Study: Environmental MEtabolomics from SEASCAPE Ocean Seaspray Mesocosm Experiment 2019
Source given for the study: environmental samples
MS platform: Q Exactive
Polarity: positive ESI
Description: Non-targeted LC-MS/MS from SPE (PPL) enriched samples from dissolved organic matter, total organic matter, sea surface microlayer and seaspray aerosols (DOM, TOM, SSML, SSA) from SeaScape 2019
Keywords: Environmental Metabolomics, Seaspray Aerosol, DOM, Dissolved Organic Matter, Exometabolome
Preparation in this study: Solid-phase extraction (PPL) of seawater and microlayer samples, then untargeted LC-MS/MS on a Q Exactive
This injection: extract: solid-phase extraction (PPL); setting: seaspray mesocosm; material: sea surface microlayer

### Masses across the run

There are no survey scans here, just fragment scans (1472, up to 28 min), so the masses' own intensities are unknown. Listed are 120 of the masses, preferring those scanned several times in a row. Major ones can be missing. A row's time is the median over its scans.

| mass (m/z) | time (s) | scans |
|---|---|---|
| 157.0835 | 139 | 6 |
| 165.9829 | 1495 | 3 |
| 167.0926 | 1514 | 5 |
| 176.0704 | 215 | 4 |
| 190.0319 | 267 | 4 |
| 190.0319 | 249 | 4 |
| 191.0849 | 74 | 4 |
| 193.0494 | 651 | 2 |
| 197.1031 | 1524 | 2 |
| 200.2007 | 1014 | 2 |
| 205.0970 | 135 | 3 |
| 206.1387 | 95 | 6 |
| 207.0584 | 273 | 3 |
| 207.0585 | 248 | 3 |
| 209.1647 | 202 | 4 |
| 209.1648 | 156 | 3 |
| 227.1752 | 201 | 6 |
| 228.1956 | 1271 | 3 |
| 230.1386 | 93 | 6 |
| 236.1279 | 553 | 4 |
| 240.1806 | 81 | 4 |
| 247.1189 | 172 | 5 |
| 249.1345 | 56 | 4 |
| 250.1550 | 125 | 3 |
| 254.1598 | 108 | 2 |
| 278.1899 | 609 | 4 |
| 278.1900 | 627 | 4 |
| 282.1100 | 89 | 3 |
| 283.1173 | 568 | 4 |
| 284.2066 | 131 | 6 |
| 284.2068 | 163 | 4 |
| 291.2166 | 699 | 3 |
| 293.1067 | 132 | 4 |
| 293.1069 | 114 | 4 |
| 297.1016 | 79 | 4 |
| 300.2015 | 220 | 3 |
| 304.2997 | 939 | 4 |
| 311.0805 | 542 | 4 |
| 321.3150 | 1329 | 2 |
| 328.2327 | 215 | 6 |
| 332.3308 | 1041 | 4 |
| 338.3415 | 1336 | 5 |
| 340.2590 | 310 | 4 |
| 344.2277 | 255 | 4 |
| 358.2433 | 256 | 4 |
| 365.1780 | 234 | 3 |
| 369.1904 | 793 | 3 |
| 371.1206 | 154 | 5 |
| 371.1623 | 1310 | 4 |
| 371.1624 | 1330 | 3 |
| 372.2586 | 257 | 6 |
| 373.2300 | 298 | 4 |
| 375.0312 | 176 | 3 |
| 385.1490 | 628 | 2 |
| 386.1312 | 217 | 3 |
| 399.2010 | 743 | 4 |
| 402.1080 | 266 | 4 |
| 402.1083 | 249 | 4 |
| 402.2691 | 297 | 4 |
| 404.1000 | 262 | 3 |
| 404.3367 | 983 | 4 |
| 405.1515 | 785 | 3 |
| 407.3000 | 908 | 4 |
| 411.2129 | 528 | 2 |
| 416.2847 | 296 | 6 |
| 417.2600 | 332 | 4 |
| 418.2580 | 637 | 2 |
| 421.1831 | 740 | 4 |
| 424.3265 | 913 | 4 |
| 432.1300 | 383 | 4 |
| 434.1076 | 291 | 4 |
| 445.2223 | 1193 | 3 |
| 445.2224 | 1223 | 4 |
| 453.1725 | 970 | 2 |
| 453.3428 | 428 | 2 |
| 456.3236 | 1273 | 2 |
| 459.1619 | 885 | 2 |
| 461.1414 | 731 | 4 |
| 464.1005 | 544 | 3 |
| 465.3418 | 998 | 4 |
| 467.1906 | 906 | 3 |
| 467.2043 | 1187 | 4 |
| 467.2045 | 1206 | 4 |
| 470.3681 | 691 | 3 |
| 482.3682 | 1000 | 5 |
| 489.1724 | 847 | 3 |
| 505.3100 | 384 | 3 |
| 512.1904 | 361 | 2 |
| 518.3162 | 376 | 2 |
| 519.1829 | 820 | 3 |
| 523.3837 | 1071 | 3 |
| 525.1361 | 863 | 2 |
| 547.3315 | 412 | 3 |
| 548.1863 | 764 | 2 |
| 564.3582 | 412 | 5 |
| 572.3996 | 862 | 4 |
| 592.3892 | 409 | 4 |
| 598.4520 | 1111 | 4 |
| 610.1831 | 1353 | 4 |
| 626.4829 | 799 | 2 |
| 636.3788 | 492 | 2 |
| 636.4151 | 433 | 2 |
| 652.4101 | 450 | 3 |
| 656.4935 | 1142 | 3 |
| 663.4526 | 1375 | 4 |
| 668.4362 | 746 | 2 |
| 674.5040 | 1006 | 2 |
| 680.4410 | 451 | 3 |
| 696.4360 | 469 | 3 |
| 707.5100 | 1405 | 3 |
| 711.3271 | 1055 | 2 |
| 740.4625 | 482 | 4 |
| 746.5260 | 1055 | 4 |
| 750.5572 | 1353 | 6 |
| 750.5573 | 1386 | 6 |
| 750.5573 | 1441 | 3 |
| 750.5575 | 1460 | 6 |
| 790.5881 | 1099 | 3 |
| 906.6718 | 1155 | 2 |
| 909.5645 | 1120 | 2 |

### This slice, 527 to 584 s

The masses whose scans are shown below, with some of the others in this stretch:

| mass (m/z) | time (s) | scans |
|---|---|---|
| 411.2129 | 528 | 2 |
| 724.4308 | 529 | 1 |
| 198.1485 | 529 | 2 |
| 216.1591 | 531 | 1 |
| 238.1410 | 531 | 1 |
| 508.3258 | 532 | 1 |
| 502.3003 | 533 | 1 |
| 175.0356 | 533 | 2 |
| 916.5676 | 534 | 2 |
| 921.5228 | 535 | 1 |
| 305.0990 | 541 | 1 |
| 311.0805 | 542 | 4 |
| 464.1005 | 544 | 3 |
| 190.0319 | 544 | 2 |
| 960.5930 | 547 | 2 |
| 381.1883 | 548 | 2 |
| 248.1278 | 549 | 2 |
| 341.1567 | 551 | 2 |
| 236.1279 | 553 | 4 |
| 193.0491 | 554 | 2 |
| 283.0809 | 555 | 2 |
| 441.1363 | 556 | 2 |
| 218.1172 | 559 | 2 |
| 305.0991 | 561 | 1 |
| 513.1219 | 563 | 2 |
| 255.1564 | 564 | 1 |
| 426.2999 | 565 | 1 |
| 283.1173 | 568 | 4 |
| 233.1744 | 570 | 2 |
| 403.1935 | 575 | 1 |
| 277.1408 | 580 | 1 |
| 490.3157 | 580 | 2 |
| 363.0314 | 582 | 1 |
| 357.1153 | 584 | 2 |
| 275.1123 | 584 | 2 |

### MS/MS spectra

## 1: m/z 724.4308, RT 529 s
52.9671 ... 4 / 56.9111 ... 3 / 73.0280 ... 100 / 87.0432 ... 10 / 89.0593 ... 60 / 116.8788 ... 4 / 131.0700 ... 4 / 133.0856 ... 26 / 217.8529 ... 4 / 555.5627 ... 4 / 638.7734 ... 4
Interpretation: Likely formula C31H62O17 ([M+NH4]+, ion C31H66NO17+). Confidence 0.81. Class: Carboxylic acids and derivatives.
Fragment ions:
133.0856: C6H13O3+
131.0700: C6H11O3+
89.0593: C4H9O2+
87.0432: C4H7O2+
73.0280: C3H5O2+
Chance of each structure for C31H62O17 [M+NH4]+:
O=C(O)CCOCCOCCOCCOCCOCCOCCOCCOCCOCCOCCOCCOCCOCCOCCO (15%)
O=COCCOCCOCCOCCOCCOCCOCCOCCOCCOCCOCCOCCOCCOCCOCCO (in silico) (10%)
COC(=O)COCCOCCOCCOCCOCCOCCOCCOCCOCCOCCOCCOCCOCCOCCO (8%)
other (67%)

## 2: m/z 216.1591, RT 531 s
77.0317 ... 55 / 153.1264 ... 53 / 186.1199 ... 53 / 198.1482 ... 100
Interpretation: Likely formula C11H21NO3 ([M+H]+, ion C11H22NO3+). Confidence 0.71.
Fragment ions:
198.1482: C11H20NO2+ (H2O lost)
153.1264: C10H17O+ (CH5NO2 lost)

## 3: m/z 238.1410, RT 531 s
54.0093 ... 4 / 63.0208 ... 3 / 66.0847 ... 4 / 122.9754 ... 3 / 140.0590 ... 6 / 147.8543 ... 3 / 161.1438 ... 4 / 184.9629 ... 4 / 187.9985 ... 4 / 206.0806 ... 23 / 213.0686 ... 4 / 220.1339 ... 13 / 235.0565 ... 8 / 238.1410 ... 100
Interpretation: Comes out with scan 2, and the two masses fit one molecule, C11H21NO3, as [M+H]+ there and [M+Na]+ here. The ion is then C11H21NNaO3+.

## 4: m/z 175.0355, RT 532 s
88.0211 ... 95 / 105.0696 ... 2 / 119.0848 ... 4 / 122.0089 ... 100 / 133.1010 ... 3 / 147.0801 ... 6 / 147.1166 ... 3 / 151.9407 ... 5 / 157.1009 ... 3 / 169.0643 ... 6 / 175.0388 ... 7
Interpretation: Best ion formula, uncertain: C6H11N2S2+. This spectrum alone may not be enough to confirm it. Confidence 0.78.
Fragment ions:
122.0089: C3H8NS2+ (C3H3N lost)
88.0211: C3H6NS+ (C3H5NS lost)

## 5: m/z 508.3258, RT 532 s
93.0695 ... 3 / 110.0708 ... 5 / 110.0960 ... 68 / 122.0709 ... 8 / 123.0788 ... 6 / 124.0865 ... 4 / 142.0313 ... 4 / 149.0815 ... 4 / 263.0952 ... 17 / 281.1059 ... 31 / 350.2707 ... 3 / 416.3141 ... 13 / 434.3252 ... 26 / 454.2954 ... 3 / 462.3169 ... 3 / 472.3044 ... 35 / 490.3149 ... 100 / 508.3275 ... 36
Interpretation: Likely formula C28H45NO7 ([M+H]+, ion C28H46NO7+). Confidence 0.71.
Fragment ions:
508.3275: C28H46NO7+ (precursor)
490.3149: C28H44NO6+ (H2O lost)
472.3044: C28H42NO5+ (2 H2O lost)
434.3252: C26H44NO4+ (C2H2O3 lost)
416.3141: C26H42NO3+ (C2H4O4 lost)
110.0960: C7H12N+
Chance of each structure for C28H45NO7 [M+H]+:
Borrelidin J, CC(CC(C)CC(C)C(O)C(C#N)=CC=CCC(O)C1CCCC1C(=O)O)CC(C)C(O)CC(=O)O (8%)
CC1CCC2N(C1)CC1C(C(O)C(O)C3(O)C1CC14OCC5(O)C(O)CCC1(C)C5CCC34)C2(C)O (in silico) (8%)
other (84%)

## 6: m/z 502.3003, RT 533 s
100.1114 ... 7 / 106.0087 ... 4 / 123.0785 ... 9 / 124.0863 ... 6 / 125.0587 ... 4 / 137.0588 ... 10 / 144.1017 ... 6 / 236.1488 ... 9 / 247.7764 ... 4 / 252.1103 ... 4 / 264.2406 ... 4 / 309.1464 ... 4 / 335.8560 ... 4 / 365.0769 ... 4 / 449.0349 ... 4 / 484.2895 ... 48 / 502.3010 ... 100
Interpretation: Losses from the precursor: H2O to 484.2895. By mass alone: 144.1017 C7H14NO2+, 124.0863 C6H10N3+, 100.1114 C6H14N+.

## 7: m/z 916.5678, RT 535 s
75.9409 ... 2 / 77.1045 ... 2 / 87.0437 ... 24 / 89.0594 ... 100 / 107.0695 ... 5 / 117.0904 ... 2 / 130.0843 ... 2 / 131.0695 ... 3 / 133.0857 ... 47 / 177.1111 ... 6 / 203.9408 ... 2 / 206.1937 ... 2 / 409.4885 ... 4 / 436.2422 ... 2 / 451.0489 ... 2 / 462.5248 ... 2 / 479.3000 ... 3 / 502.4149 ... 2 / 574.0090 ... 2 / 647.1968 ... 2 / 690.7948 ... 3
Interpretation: Likely OCCOCCOCCOCCOCCOCCOCCOCCOCCOCCOCCOCCOCCOCCOCCOCCOCCOCCOCCOCCO (C40H82O21, [M+NH4]+). Confidence 0.76. Class: Organooxygen compounds.
Fragment ions:
177.1111: C8H17O4+ from *CCOCCOCCOCCO
133.0857: C6H13O3+ from *CCOCCOCCO
107.0695: C4H11O3+ from *OCCOCCO
89.0594: C4H9O2+ from *CCOCCO
87.0437: C4H7O2+
Chance of each structure for C40H82O21 [M+NH4]+:
OCCOCCOCCOCCOCCOCCOCCOCCOCCOCCOCCOCCOCCOCCOCCOCCOCCOCCOCCOCCO (76%)
other (24%)

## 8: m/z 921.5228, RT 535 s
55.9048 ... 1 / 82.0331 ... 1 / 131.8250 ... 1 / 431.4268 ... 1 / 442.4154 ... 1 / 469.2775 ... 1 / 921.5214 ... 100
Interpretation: Appears at about the same time as scan 7, and the two masses fit one molecule, C40H82O21, as [M+NH4]+ there and [M+Na]+ here. The ion is then C40H82NaO21+.

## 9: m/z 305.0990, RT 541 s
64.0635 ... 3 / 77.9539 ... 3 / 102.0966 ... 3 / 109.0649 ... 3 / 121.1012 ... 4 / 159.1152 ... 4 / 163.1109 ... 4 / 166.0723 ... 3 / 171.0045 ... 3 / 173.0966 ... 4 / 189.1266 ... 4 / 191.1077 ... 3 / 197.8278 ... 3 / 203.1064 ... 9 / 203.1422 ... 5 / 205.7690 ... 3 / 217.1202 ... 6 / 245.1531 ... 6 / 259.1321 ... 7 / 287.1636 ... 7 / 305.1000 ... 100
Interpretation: Best ion formula, uncertain: C14H18NaO6+. This scan alone may not settle the call.

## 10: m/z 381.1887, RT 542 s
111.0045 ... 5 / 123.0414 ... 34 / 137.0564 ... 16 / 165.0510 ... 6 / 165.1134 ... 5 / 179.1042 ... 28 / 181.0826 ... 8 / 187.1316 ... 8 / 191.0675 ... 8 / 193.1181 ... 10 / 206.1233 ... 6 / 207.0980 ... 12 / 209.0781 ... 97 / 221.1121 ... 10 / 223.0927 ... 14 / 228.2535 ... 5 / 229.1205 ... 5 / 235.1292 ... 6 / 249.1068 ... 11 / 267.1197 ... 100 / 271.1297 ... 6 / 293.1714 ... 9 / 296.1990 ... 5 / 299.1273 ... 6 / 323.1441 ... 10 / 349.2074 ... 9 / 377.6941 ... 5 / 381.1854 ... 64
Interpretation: Likely formula C18H30O7 ([M+Na]+, ion C18H30NaO7+). Confidence 0.84.
Fragment ions:
381.1854: C18H30NaO7+ (precursor)
293.1714: C15H26NaO4+ (C3H4O3 lost)
267.1197: C12H20NaO5+
235.1292: C12H20NaO3+
223.0927: C10H16NaO4+
209.0781: C9H14NaO4+
207.0980: C10H16NaO3+
191.0675: C9H12NaO3+
187.1316: C10H19O3+
181.0826: C8H14NaO3+
179.1042: C9H16NaO2+
165.0510: C7H10NaO3+
137.0564: C6H10NaO2+
123.0414: C5H8NaO2+
111.0045: C3H4NaO3+

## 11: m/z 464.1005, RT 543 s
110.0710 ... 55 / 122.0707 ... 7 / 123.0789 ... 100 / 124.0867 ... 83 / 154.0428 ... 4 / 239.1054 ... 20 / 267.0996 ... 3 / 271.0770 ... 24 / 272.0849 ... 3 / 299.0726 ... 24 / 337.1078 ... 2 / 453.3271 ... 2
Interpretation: By mass alone: 124.0867 C6H10N3+, 122.0707 C6H8N3+, 110.0710 C5H8N3+. Possible markers: 110.0710 (histidine immonium).

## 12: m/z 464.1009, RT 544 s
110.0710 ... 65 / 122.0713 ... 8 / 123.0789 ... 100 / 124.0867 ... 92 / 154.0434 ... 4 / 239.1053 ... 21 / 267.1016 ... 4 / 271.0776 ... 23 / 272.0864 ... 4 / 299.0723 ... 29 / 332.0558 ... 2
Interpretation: By mass alone: 124.0867 C6H10N3+, 122.0713 C6H8N3+, 110.0710 C5H8N3+. Possible markers: 110.0710 (histidine immonium).

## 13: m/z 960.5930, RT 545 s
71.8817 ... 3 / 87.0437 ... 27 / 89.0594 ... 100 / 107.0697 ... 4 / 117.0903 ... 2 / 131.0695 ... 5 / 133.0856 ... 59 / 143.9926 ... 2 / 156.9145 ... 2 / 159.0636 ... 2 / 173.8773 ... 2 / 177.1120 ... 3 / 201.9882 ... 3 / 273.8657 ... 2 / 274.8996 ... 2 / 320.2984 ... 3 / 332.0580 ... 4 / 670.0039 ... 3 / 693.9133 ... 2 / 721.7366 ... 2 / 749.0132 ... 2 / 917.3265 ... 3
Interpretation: Likely OCCOCCOCCOCCOCCOCCOCCOCCOCCOCCOCCOCCOCCOCCOCCOCCOCCOCCOCCOCCOCCO (C42H86O22, [M+NH4]+). Confidence 0.76. Class: Organooxygen compounds.
Fragment ions:
133.0856: C6H13O3+ from *CCOCCOCCO
131.0695: C6H11O3+
89.0594: C4H9O2+ from *CCOCCO
87.0437: C4H7O2+
Chance of each structure for C42H86O22 [M+NH4]+:
OCCOCCOCCOCCOCCOCCOCCOCCOCCOCCOCCOCCOCCOCCOCCOCCOCCOCCOCCOCCOCCO (76%)
other (24%)

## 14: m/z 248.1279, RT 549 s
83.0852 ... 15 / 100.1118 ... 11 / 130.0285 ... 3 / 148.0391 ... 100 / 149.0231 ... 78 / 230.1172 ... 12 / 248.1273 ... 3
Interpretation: Likely 2-(cyclohexylcarbamoyl)benzoic acid, O=C(O)c1ccccc1C(=O)NC1CCCCC1 (C14H17NO3, [M+H]+). Confidence 0.76. Class: Benzene and substituted derivatives.
Fragment ions:
248.1273: C14H18NO3+ (precursor)
230.1172: C14H16NO2+ (H2O lost)
149.0231: C8H5O3+ from *C(=O)c1ccccc1C(=O)O
148.0391: C8H6NO2+
100.1118: C6H14N+ from *NC1CCCCC1
83.0852: C6H11+ from *C1CCCCC1
Chance of each structure for C14H17NO3 [M+H]+:
2-(cyclohexylcarbamoyl)benzoic acid, O=C(O)c1ccccc1C(=O)NC1CCCCC1 (76%)
other (24%)

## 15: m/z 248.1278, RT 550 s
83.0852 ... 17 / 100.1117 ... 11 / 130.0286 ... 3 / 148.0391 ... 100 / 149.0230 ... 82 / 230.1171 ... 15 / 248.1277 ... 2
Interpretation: Likely 2-(cyclohexylcarbamoyl)benzoic acid, O=C(O)c1ccccc1C(=O)NC1CCCCC1 (C14H17NO3, [M+H]+). Confidence 0.76. Class: Benzene and substituted derivatives.
Fragment ions:
248.1277: C14H18NO3+ (precursor)
230.1171: C14H16NO2+ (H2O lost)
149.0230: C8H5O3+ from *C(=O)c1ccccc1C(=O)O
148.0391: C8H6NO2+
100.1117: C6H14N+ from *NC1CCCCC1
83.0852: C6H11+ from *C1CCCCC1
Chance of each structure for C14H17NO3 [M+H]+:
2-(cyclohexylcarbamoyl)benzoic acid, O=C(O)c1ccccc1C(=O)NC1CCCCC1 (76%)
other (24%)

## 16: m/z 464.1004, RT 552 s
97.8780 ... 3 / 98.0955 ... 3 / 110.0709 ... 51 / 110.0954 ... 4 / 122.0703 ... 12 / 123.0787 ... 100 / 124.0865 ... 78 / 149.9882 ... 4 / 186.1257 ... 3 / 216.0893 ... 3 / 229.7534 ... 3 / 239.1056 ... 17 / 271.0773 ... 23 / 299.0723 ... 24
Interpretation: By mass alone: 124.0865 C6H10N3+, 110.0709 C5H8N3+. Possible markers: 110.0709 (histidine immonium).

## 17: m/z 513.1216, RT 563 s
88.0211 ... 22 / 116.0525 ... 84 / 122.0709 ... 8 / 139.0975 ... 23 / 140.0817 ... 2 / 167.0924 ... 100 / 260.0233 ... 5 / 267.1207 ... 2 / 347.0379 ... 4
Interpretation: By mass alone: 167.0924 C7H11N4O+, 139.0975 C6H11N4+, 122.0709 C6H8N3+.

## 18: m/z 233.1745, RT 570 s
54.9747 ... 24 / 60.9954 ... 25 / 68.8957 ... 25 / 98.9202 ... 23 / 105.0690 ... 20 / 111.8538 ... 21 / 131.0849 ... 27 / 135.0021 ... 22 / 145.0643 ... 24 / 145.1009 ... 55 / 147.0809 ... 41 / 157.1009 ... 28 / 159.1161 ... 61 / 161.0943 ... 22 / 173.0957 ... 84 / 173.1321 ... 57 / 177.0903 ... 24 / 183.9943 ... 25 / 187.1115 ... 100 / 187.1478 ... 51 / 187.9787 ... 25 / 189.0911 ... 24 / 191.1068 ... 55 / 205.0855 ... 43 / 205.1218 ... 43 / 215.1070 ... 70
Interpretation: No annotation.

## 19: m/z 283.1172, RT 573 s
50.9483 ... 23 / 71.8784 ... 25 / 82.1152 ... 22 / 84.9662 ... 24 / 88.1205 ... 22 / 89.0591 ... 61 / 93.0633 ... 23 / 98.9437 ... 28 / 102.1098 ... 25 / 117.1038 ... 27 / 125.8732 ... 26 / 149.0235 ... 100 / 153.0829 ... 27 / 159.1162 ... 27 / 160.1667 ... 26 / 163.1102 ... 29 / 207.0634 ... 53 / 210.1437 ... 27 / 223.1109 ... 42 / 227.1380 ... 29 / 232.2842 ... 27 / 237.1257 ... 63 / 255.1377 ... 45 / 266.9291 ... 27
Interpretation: Best ion formula, uncertain: C14H19O6+.

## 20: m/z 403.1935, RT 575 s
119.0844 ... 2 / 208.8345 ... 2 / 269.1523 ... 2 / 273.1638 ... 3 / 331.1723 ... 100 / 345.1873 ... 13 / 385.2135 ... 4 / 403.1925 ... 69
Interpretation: Tentative formulas, best first: C23H31O4S+ 0.63. The first would be C23H30O4S as [M+H]+. Assuming C23H31O4S+: assigned product ions: 345.1873 C21H29O2S+, 331.1723 C20H27O2S+.

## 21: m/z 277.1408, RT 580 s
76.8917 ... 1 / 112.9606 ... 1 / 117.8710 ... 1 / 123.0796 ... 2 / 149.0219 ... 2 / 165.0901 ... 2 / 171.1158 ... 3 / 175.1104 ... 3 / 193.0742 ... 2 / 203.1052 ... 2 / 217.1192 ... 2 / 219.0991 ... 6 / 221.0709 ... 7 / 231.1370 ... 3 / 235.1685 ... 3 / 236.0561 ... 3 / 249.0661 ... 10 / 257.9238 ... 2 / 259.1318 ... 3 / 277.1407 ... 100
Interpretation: Best ion formula, uncertain: C14H22NaO4+. This scan alone may not settle the call.

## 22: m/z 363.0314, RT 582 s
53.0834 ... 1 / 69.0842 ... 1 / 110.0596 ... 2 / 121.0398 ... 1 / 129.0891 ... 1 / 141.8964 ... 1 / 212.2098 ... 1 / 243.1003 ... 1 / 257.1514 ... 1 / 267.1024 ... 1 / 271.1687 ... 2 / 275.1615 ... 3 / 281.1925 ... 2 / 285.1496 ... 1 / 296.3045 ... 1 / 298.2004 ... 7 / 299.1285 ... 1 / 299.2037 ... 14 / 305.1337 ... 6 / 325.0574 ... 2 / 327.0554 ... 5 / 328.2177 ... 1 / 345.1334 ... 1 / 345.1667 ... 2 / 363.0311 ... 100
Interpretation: Losses from the precursor: HCl to 327.0554. By mass alone: 110.0596 C6H8NO+.

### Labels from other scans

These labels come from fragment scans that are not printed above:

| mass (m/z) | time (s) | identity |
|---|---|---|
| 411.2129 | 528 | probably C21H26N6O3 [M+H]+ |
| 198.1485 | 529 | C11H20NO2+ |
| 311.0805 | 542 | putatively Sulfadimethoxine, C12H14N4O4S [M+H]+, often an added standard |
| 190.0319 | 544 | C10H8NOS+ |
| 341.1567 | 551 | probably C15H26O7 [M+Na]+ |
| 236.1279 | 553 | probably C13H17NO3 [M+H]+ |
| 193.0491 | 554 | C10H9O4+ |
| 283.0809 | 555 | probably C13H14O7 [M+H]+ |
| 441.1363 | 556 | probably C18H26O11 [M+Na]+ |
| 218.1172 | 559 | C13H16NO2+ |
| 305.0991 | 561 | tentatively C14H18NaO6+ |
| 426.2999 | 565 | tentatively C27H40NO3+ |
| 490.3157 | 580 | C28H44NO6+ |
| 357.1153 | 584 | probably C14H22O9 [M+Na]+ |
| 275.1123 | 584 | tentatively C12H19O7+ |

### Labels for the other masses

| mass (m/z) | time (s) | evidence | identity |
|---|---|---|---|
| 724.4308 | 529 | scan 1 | probably C31H62O17 [M+NH4]+, in a PEG-type series, so probably a contaminant |
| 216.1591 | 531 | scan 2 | probably C11H21NO3 [M+H]+ |
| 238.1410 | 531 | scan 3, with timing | probably [M+Na]+ of the molecule that gives 216.1591 (C11H21NO3) |
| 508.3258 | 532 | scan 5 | probably C28H45NO7 [M+H]+ |
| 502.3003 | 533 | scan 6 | unassigned |
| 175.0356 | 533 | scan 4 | tentatively C6H11N2S2+ |
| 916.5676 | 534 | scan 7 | likely OCCOCCOCCOCCOCCOCCOCCOCCOCCOCCOCCOCCOCCOCCOCCOCCOCCOCCOCCOCCO, C40H82O21 [M+NH4]+, usually a lab contaminant |
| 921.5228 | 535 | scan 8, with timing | probably [M+Na]+ of the molecule that gives 916.5676 (C40H82O21), usually a lab contaminant |
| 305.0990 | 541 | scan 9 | tentatively C14H18NaO6+ |
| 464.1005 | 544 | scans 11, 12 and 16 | unassigned |
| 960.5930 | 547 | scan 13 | likely OCCOCCOCCOCCOCCOCCOCCOCCOCCOCCOCCOCCOCCOCCOCCOCCOCCOCCOCCOCCOCCO, C42H86O22 [M+NH4]+, usually a lab contaminant |
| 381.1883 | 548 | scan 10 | probably C18H30O7 [M+Na]+ |
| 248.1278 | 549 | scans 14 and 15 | likely 2-(cyclohexylcarbamoyl)benzoic acid, C14H17NO3 [M+H]+ |
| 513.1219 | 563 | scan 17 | unassigned |
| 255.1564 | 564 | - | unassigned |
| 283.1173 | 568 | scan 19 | tentatively C14H19O6+ |
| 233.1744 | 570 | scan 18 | unassigned |
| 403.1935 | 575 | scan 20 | unassigned |
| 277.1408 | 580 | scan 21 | tentatively C14H22NaO4+ |
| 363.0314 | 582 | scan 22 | unassigned |

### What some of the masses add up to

- At 531 s, 2 masses probably come from one molecule, C11H21NO3: 216.1591 [M+H]+ and 238.1410 [M+Na]+.
- At 534 s, 2 masses probably come from one molecule, likely OCCOCCOCCOCCOCCOCCOCCOCCOCCOCCOCCOCCOCCOCCOCCOCCOCCOCCOCCOCCO (C40H82O21), usually a lab contaminant: 916.5676 [M+NH4]+ and 921.5228 [M+Na]+.